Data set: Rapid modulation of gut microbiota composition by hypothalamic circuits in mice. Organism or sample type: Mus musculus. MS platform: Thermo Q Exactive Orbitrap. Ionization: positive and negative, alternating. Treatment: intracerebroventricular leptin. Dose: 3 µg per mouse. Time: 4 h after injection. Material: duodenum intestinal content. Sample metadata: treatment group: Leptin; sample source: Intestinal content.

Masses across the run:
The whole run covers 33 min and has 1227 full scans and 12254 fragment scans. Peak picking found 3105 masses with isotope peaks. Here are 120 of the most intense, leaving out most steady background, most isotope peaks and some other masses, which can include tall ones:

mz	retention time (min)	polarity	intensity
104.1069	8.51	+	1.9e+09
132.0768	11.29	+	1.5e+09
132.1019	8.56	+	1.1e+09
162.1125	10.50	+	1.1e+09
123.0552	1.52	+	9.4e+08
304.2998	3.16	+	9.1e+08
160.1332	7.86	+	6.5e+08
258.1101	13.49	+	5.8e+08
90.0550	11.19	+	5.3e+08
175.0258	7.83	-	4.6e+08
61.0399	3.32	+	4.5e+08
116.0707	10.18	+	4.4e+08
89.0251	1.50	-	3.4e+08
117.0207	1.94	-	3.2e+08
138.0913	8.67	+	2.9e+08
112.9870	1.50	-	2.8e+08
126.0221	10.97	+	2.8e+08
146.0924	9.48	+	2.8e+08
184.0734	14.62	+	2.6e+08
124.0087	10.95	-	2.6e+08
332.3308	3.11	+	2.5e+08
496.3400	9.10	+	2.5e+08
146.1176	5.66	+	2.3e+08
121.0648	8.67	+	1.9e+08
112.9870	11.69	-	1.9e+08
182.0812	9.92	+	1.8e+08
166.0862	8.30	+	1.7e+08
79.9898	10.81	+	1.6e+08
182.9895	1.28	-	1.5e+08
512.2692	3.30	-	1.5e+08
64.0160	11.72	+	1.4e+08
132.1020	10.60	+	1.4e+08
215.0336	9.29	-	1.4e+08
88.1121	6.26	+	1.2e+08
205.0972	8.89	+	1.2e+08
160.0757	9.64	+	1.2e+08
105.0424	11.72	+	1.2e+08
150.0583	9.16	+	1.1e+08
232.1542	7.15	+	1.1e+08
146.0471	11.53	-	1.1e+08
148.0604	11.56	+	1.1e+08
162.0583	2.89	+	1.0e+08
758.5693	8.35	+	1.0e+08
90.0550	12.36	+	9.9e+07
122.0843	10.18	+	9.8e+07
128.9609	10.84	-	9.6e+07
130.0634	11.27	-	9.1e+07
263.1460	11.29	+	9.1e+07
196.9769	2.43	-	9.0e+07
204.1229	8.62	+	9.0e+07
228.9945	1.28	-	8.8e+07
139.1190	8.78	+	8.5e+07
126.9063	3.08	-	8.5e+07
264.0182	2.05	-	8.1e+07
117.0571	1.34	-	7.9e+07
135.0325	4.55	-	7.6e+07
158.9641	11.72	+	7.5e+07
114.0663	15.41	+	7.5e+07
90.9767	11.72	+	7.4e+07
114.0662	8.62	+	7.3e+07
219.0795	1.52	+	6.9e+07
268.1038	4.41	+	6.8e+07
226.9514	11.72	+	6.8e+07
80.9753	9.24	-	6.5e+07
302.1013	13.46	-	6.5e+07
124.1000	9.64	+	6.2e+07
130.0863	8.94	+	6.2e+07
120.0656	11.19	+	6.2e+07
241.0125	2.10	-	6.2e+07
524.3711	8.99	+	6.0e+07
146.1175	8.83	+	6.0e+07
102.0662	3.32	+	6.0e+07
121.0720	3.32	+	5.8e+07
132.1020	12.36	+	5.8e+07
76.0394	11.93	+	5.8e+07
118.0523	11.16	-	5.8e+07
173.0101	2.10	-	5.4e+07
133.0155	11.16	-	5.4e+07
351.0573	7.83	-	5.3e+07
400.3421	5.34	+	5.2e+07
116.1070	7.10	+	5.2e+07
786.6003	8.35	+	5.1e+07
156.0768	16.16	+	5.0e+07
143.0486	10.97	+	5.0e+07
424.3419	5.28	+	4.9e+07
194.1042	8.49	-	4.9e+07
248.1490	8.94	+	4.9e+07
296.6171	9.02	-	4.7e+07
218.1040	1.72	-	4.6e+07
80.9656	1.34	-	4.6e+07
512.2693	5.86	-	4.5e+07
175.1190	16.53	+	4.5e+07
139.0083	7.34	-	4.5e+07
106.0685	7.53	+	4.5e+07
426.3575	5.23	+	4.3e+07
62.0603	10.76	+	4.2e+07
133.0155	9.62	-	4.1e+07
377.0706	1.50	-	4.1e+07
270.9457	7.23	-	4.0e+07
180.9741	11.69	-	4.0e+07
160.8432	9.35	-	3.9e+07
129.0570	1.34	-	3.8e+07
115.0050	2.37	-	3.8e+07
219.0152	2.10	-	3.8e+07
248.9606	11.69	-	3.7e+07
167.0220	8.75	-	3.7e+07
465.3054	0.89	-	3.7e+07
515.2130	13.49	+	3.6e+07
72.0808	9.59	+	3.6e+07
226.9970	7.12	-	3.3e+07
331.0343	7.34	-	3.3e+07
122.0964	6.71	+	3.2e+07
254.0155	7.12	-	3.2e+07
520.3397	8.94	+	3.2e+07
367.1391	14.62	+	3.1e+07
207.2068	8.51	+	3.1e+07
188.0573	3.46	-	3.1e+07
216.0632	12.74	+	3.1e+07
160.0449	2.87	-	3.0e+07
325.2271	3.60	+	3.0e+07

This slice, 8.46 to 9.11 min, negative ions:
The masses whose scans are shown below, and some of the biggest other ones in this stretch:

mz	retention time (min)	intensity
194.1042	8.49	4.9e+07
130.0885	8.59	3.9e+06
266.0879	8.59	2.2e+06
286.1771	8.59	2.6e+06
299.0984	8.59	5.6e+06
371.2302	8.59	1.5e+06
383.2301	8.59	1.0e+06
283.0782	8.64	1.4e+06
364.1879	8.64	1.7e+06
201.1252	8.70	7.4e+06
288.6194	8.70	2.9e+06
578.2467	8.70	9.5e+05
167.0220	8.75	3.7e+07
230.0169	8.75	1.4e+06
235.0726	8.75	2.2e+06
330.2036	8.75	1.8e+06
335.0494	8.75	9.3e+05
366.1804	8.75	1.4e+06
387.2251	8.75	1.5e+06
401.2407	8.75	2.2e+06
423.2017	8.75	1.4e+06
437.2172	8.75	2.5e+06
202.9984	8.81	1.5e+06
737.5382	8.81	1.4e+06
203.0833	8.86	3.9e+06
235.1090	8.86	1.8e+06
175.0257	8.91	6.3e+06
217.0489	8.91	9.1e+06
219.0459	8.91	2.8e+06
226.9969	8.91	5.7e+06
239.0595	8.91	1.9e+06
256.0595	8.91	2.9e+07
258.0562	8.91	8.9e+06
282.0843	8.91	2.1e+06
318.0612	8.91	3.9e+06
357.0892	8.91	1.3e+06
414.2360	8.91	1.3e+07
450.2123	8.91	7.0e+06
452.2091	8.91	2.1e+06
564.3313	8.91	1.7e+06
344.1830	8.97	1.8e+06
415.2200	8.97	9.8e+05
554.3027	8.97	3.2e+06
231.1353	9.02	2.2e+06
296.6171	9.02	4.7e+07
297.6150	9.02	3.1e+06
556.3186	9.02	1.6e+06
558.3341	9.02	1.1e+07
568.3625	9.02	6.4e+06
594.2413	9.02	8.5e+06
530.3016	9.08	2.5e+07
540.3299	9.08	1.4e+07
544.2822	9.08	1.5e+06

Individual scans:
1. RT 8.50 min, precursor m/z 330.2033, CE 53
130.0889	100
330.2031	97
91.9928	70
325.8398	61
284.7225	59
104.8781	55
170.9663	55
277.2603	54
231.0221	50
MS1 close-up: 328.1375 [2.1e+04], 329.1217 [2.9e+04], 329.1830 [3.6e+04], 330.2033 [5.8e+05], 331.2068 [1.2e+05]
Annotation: Ion formula C15H28N3O5-; adduct and structure open. A better scan would help confirm this. Some main peaks are unassigned, so the spectrum may be mixed.

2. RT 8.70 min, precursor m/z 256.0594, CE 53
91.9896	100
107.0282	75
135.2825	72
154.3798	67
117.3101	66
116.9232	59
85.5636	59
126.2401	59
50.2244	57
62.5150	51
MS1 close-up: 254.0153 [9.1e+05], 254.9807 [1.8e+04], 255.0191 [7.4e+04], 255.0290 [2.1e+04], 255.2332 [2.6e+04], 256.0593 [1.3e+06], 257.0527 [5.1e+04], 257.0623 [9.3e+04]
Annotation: Likely inorganic or metal-containing ion. A better scan would help confirm this. (p = 0.78)

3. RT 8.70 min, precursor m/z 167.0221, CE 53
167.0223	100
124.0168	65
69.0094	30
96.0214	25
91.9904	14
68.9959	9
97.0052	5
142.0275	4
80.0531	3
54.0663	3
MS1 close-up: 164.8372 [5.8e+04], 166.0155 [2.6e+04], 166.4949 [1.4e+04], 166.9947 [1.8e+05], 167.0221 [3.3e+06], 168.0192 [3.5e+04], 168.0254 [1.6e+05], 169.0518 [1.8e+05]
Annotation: Mass differences fit HNCO to 124.0168, C2H5NO2 to 91.9904. Fragments with one fitting formula: 69.0094 C2HN2O-. No confident formula. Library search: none.

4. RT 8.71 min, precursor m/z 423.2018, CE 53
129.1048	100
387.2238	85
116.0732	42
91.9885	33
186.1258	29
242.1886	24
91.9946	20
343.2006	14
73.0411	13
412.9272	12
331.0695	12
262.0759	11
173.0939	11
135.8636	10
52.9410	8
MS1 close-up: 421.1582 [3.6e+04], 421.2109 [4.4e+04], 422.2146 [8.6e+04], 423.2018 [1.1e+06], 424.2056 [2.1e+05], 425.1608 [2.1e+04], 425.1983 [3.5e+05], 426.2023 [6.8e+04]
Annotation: Likely formula C17H32N4O6 ([M+Cl]-, ion C17H32ClN4O6-).

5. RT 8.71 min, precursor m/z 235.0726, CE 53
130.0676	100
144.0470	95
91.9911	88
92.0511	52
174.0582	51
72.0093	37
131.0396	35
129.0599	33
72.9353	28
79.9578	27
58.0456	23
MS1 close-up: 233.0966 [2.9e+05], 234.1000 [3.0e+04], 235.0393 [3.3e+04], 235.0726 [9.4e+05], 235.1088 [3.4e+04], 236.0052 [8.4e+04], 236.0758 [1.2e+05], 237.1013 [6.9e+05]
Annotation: Ion formula probably C11H11N2O4-.

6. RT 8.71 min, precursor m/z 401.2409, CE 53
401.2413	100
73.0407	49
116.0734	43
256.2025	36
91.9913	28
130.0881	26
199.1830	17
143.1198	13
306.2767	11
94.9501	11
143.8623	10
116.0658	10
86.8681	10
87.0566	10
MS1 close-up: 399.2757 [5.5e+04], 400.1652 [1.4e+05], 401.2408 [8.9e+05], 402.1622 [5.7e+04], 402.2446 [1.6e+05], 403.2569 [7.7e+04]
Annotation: Likely formula C18H34N4O6 ([M-H]-, ion C18H33N4O6-). (p = 0.77).
Annotated peaks: 73.0407 = C2H5N2O-; 87.0566 = C3H7N2O-; 130.0881 = C6H12NO2-; 143.1198 = C7H15N2O-; 256.2025 = C13H26N3O2- loss of C5H7NO4; 401.2413 = C18H33N4O6- precursor
Structure candidates for C18H34N4O6 [M-H]-, most likely first: CCC(C)C(NC(=O)C(C)NC(=O)C(N)C(C)O)C(=O)NC(C(=O)O)C(C)C (in silico) (0.09); CC(C)CC(NC(=O)C(C)NC(=O)C(N)C(C)O)C(=O)NC(C(=O)O)C(C)C (in silico) (0.05); something else (0.86)

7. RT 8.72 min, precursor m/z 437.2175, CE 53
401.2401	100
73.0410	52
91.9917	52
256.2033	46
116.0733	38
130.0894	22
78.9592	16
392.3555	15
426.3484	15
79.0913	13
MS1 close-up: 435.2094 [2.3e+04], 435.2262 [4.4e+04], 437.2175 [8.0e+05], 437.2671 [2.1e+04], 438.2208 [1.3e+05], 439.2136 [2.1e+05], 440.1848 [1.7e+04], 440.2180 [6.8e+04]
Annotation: Comes out with scan 6, and the two masses fit one molecule, C18H34N4O6, as [M-H]- there and [M+Cl]- here. So this ion is probably C18H34ClN4O6-.
Annotated peaks: 73.0410 = C2H5N2O-; 78.9592 = CClO2-; 91.9917 = C2H3ClNO-; 256.2033 = C13H26N3O2- loss of C5H8ClNO4; 401.2401 = C18H33N4O6- loss of HCl
Structure candidates for C18H34N4O6 [M+Cl]-, most likely first: CCC(C)C(NC(=O)C(C)NC(=O)C(N)C(C)O)C(=O)NC(C(=O)O)C(C)C (in silico) (0.07); CC(C)CC(NC(=O)C(C)NC(=O)C(N)C(C)O)C(=O)NC(C(=O)O)C(C)C (in silico) (0.06); something else (0.87)

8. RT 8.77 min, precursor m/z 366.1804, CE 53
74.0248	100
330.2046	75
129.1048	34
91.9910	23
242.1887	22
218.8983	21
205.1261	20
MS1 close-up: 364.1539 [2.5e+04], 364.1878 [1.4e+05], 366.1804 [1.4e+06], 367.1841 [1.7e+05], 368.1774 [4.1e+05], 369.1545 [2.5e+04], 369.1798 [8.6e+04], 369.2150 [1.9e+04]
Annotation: Likely formula C15H29N3O5 ([M+Cl]-, ion C15H29ClN3O5-). (p = 0.95).
Annotated peaks: 74.0248 = C2H4NO2-; 91.9910 = C2H3ClNO-; 330.2046 = C15H28N3O5- loss of HCl
Structure candidates for C15H29N3O5 [M+Cl]-, most likely first: Val-Leu-Thr, CC(C)CC(NC(=O)C(N)C(C)C)C(=O)NC(C(=O)O)C(C)O (0.11); Val-Ile-Thr, CCC(C)C(NC(=O)C(N)C(C)C)C(=O)NC(C(=O)O)C(C)O (0.09); something else (0.80)

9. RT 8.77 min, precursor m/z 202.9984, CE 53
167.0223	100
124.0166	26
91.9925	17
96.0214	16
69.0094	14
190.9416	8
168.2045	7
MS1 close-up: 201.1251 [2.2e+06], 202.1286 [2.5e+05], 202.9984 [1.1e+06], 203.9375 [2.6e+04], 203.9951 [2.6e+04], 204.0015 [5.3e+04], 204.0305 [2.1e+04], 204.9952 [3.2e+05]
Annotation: Mass differences fit HCl to 167.0223. Fragments with one fitting formula: 69.0094 C2HN2O-. No confident formula. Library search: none.

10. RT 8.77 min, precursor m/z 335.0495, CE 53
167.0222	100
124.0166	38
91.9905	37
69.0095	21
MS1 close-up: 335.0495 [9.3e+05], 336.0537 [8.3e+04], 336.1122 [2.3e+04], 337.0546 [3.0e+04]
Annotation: Ion formula probably C10H7N8O6-. This ion alone may not settle the call. (p = 0.89).
Annotated peaks: 69.0095 = C2HN2O-

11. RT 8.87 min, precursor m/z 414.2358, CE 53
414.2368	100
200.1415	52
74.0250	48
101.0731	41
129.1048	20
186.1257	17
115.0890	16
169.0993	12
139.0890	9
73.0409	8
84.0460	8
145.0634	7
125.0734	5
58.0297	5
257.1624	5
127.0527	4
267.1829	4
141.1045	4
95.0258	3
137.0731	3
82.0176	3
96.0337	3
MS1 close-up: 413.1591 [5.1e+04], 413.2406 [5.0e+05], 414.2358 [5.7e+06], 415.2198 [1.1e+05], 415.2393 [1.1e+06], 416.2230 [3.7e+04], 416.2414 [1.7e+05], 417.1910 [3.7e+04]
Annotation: Likely formula C18H33N5O6 ([M-H]-, ion C18H32N5O6-). (p = 0.95). Class: Polypeptides.
Annotated peaks: 58.0297 = C2H4NO-; 73.0409 = C2H5N2O-; 74.0250 = C2H4NO2-; 84.0460 = C4H6NO-; 95.0258 = C4H3N2O-; 101.0731 = C4H9N2O-; 137.0731 = C7H9N2O-; 141.1045 = C7H13N2O-; 169.0993 = C8H13N2O2-; 186.1257 = C8H16N3O2-; 200.1415 = C9H18N3O2-; 257.1624 = C11H21N4O3- loss of C7H11NO3; 267.1829 = C13H23N4O2- loss of C5H9NO4; 414.2368 = C18H32N5O6- precursor
Structure candidates for C18H33N5O6 [M-H]-, most likely first: CCC(C)C(N)C(=O)NCC(=O)NC(C(=O)NC(C)C(=O)NCC(=O)O)C(C)C (0.15); CC(NC(=O)C(N)C(C)C)C(=O)NC(C(=O)NC(C)C(=O)NCC(=O)O)C(C)C (0.07); CC(C)CC(N)C(=O)NCC(=O)NC(C(=O)NC(C)C(=O)NCC(=O)O)C(C)C (in silico) (0.03); something else (0.75)

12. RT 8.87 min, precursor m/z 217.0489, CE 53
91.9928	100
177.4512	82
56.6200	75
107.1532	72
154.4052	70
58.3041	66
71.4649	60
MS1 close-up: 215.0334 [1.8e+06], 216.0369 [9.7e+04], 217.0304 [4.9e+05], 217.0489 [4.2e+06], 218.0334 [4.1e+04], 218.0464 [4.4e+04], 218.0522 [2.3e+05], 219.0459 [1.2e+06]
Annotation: Ion formula probably C6H14ClO6-. A better scan would help confirm this. Some main peaks are unassigned, so the spectrum may be mixed.

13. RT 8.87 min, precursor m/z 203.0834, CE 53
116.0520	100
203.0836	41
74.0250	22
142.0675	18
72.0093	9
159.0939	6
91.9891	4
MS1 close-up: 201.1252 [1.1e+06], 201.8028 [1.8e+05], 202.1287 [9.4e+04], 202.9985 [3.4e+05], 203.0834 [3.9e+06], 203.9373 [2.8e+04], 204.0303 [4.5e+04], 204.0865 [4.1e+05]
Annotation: Putatively Tryptophan (C11H12N2O2, [M-H]-): NC(Cc1c[nH]c2ccccc12)C(=O)O. Compound class: Organoheterocyclic compounds > Indoles and derivatives.
Annotated peaks: 72.0093 = C2H2NO2- loss of C9H9N; 74.0250 = C2H4NO2- glycinate; 159.0939 = C10H11N2- loss of CO2; 203.0836 = C11H11N2O2- precursor

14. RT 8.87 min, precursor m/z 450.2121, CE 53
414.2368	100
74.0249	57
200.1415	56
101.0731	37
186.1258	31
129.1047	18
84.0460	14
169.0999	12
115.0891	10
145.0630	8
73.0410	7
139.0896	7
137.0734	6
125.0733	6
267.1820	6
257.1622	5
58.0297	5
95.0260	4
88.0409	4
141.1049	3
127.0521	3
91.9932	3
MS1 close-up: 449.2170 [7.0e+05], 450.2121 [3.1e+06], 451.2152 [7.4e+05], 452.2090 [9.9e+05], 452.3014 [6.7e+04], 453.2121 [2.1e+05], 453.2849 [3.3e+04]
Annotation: Elutes with scan 11, and together they fit one molecule, C18H33N5O6, as [M-H]- there and [M+Cl]- here. That would make the ion C18H33ClN5O6-.
Annotated peaks: 58.0297 = C2H4NO-; 73.0410 = C2H5N2O-; 74.0249 = C2H4NO2-; 84.0460 = C4H6NO-; 88.0409 = C3H6NO2-; 95.0260 = C4H3N2O-; 101.0731 = C4H9N2O-; 137.0734 = C6H14ClO-; 186.1258 = C8H16N3O2-; 200.1415 = C9H18N3O2-; 257.1622 = C11H21N4O3- loss of C7H12ClNO3; 414.2368 = C18H32N5O6- loss of HCl
Structure candidates for C18H33N5O6 [M+Cl]-, most likely first: CCC(C)C(N)C(=O)NCC(=O)NC(C(=O)NC(C)C(=O)NCC(=O)O)C(C)C (0.10); CC(C)CC(N)C(=O)NCC(=O)NC(C(=O)NC(C)C(=O)NCC(=O)O)C(C)C (in silico) (0.08); something else (0.82)

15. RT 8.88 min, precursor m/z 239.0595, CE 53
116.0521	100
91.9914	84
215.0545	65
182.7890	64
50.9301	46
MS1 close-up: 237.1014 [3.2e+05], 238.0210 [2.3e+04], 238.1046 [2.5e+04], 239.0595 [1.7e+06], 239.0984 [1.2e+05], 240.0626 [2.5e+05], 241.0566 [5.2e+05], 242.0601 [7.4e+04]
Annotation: Ion formula probably C11H12ClN2O2-. This ion alone may not settle the call. Some main peaks are unassigned, so the spectrum may be mixed.

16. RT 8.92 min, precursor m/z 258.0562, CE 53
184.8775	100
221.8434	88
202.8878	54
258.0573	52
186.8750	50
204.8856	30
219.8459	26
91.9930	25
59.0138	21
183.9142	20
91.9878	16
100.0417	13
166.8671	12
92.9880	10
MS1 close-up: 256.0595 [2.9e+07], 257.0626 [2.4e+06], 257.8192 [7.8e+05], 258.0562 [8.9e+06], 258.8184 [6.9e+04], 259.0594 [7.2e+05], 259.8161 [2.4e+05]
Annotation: Likely inorganic or metal-containing ion. (p = 0.80)

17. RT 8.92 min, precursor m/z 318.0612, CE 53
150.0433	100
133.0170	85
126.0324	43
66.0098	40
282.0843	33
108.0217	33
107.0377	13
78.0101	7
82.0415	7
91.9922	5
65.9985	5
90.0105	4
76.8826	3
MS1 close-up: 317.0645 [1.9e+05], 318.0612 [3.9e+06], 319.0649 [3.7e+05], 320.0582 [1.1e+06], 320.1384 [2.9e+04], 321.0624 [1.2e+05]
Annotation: [M+Cl]- of C10H13N5O5, probably Guanosine, Nc1nc2c(ncn2C2OC(CO)C(O)C2O)c(=O)[nH]1. (p = 0.84). Class: Purine nucleosides.
Annotated peaks: 65.9985 = C3NO-; 78.0101 = C3N3-; 82.0415 = C3H4N3-; 107.0377 = C3H8ClN2-; 108.0217 = C3H7ClNO-; 126.0324 = C3H9ClNO2- loss of C7H4N4O3; 133.0170 = C4H6ClN2O- loss of C6H7N3O4; 282.0843 = C10H12N5O5- loss of HCl
Structure candidates for C10H13N5O5 [M+Cl]-, most likely first: Guanosine, Nc1nc2c(ncn2C2OC(CO)C(O)C2O)c(=O)[nH]1 (0.84); 7-beta-Ribofuranosylguanine, Nc1nc2ncn(C3OC(CO)C(O)C3O)c2c(=O)[nH]1 (0.03); something else (0.13)

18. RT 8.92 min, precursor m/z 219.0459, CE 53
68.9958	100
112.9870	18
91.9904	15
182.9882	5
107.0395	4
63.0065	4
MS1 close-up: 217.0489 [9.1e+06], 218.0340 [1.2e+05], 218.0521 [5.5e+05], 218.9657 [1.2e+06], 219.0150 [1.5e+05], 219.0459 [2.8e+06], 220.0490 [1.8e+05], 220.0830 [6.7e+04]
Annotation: Ion formula probably C6H14ClO6-. What was isolated is the M+2 isotope of that ion.

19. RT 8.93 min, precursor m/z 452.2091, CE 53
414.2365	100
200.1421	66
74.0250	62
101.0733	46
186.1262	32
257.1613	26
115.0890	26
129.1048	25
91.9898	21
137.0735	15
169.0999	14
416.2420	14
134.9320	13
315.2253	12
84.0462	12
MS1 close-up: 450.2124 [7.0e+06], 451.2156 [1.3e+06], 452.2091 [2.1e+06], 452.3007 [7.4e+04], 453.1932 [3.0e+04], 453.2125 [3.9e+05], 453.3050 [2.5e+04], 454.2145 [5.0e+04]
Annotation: Likely formula C18H33N5O6 ([M+Cl]-, ion C18H33ClN5O6-). What was isolated is the M+2 isotope of that ion. (p = 0.71)

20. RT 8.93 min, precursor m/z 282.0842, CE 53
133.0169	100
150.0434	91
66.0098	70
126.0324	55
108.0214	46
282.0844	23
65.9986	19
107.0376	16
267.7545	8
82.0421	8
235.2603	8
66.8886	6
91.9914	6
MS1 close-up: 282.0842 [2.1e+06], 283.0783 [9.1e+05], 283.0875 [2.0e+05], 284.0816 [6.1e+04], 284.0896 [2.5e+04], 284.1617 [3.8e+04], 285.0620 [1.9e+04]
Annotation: Appears at about the same time as scan 17, and together they fit one molecule, C10H13N5O5, as [M+Cl]- there and [M-H]- here. [M-H]- of Guanosine (C10H13N5O5); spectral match. Nc1nc(=O)c2ncn(C3OC(CO)C(O)C3O)c2[nH]1. Belongs to Purine nucleosides.
Annotated peaks: 65.9986 = C3NO-; 107.0376 = C6H5NO-•; 126.0324 = C6H6O3-•; 150.0434 = C7H6N2O2-•; 282.0844 = C10H12N5O5- precursor

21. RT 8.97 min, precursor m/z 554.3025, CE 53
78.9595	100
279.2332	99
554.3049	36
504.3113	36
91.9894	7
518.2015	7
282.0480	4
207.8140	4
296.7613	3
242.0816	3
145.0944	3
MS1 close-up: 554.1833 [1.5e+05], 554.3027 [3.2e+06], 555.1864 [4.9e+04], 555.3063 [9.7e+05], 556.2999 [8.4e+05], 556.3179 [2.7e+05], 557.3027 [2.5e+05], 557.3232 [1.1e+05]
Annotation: A weak lead: LPC 18:2, C26H50NO7P, [M+Cl]-. A better scan would help confirm this. (p = 0.66).
Annotated peaks: 279.2332 = C18H31O2-; 554.3049 = C26H50ClNO7P- precursor

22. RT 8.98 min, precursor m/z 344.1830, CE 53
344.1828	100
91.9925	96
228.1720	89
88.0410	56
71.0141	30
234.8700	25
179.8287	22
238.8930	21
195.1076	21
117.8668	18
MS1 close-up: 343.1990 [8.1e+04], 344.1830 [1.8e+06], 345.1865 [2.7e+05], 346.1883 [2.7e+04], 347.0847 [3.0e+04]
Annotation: Ion formula C15H26N3O6-; adduct and structure open. A better scan would help confirm this.

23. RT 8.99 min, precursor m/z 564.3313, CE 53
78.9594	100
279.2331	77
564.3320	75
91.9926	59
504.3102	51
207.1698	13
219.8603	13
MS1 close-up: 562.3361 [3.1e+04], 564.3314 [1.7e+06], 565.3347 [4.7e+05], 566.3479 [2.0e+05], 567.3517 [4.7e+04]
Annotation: [M+HCOO]- of LPC 18:2, C26H50NO7P (rule-based lipid annotation). The chain is known only by its carbons and double bonds.
Annotated peaks: 78.9594 = O3P-; 279.2331 = C18H31O2-; 504.3102 = C25H47NO7P- loss of C2H4O2; 564.3320 = C27H51NO9P- precursor

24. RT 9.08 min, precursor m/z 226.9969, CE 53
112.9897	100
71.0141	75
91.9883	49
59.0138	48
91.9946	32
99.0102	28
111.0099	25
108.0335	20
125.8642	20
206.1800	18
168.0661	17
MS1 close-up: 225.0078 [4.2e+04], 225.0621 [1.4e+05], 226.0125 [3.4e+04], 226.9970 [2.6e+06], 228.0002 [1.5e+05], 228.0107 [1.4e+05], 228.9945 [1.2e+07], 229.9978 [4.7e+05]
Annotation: Likely magnesium adduct ion: MgC8H8O4Cl-. (p = 0.55)

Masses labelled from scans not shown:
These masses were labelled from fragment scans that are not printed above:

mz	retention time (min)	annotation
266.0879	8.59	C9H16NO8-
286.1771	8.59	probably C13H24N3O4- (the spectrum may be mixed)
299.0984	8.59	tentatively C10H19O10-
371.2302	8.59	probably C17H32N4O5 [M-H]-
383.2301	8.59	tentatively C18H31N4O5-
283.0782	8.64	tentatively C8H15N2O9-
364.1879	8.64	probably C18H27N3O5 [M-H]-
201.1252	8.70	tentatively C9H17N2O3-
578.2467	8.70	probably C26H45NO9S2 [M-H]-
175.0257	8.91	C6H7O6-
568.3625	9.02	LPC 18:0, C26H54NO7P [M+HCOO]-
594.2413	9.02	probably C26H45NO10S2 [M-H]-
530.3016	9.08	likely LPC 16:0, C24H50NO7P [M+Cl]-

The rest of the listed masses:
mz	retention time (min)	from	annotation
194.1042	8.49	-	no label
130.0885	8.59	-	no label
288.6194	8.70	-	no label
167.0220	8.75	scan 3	no label
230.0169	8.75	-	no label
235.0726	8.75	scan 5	tentatively C11H11N2O4-
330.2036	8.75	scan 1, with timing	probably [M-H]- of the molecule that gives 366.1804 (C15H29N3O5)
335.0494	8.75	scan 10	tentatively C10H7N8O6-
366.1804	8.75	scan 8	probably C15H29N3O5 [M+Cl]-
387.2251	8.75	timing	probably [M-H]- of the molecule that gives 423.2017 (C17H32N4O6)
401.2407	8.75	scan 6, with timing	probably [M-H]- of the molecule that gives 437.2172 (C18H34N4O6)
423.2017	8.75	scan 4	probably C17H32N4O6 [M+Cl]-
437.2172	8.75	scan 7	probably C18H34N4O6 [M+Cl]-
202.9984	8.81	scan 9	no label
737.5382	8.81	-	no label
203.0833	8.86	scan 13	putatively Tryptophan, C11H12N2O2 [M-H]-
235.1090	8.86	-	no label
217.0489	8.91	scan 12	tentatively C6H14ClO6- (the spectrum may be mixed)
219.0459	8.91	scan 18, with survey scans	probably an isotope peak of 217.0489
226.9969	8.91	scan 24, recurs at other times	probably a magnesium adduct ion (perhaps background, or a peak's tail)
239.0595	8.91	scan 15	tentatively C11H12ClN2O2- (the spectrum may be mixed)
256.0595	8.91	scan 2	probably an inorganic or metal-containing ion
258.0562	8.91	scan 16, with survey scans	probably an isotope peak of 256.0595
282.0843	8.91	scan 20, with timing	probably [M-H]- of the molecule that gives 318.0612 (likely Guanosine)
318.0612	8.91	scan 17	likely Guanosine, C10H13N5O5 [M+Cl]-
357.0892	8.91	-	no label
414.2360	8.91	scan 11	probably C18H33N5O6 [M-H]-
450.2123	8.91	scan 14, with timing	probably [M+Cl]- of the molecule that gives 414.2360 (C18H33N5O6)
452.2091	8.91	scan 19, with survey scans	probably an isotope peak of 450.2123
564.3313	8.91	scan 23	LPC 18:2, C26H50NO7P [M+HCOO]-
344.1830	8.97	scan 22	probably C15H26N3O6-
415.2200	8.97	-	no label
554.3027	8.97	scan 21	tentatively LPC 18:2, C26H50NO7P [M+Cl]-
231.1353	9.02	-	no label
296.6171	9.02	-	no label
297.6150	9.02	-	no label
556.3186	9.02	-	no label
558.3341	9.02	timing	probably [M+Cl]- of the molecule that gives 568.3625 (LPC 18:0)
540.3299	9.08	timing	probably [M+HCOO]- of the molecule that gives 530.3016 (likely LPC 16:0)
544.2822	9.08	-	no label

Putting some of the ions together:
- At 8.75 min, 2 masses probably come from one molecule, C18H34N4O6: 437.2172 [M+Cl]- and 401.2407 [M-H]-.
- At 8.75 min, 2 masses probably come from one molecule, C15H29N3O5: 366.1804 [M+Cl]- and 330.2036 [M-H]-.
- At 8.75 min, 2 masses probably come from one molecule, C17H32N4O6: 423.2017 [M+Cl]- and 387.2251 [M-H]-.
- At 8.91 min, 2 masses probably come from one molecule, likely Guanosine (C10H13N5O5): 318.0612 [M+Cl]- and 282.0843 [M-H]-.
- At 8.91 min, 2 masses probably come from one molecule, C18H33N5O6: 414.2360 [M-H]- and 450.2123 [M+Cl]-.
- At 9.02 min, 2 masses probably come from one molecule, LPC 18:0 (C26H54NO7P): 568.3625 [M+HCOO]- and 558.3341 [M+Cl]-.
- At 9.08 min, 2 masses probably come from one molecule, likely LPC 16:0 (C24H50NO7P): 530.3016 [M+Cl]- and 540.3299 [M+HCOO]-.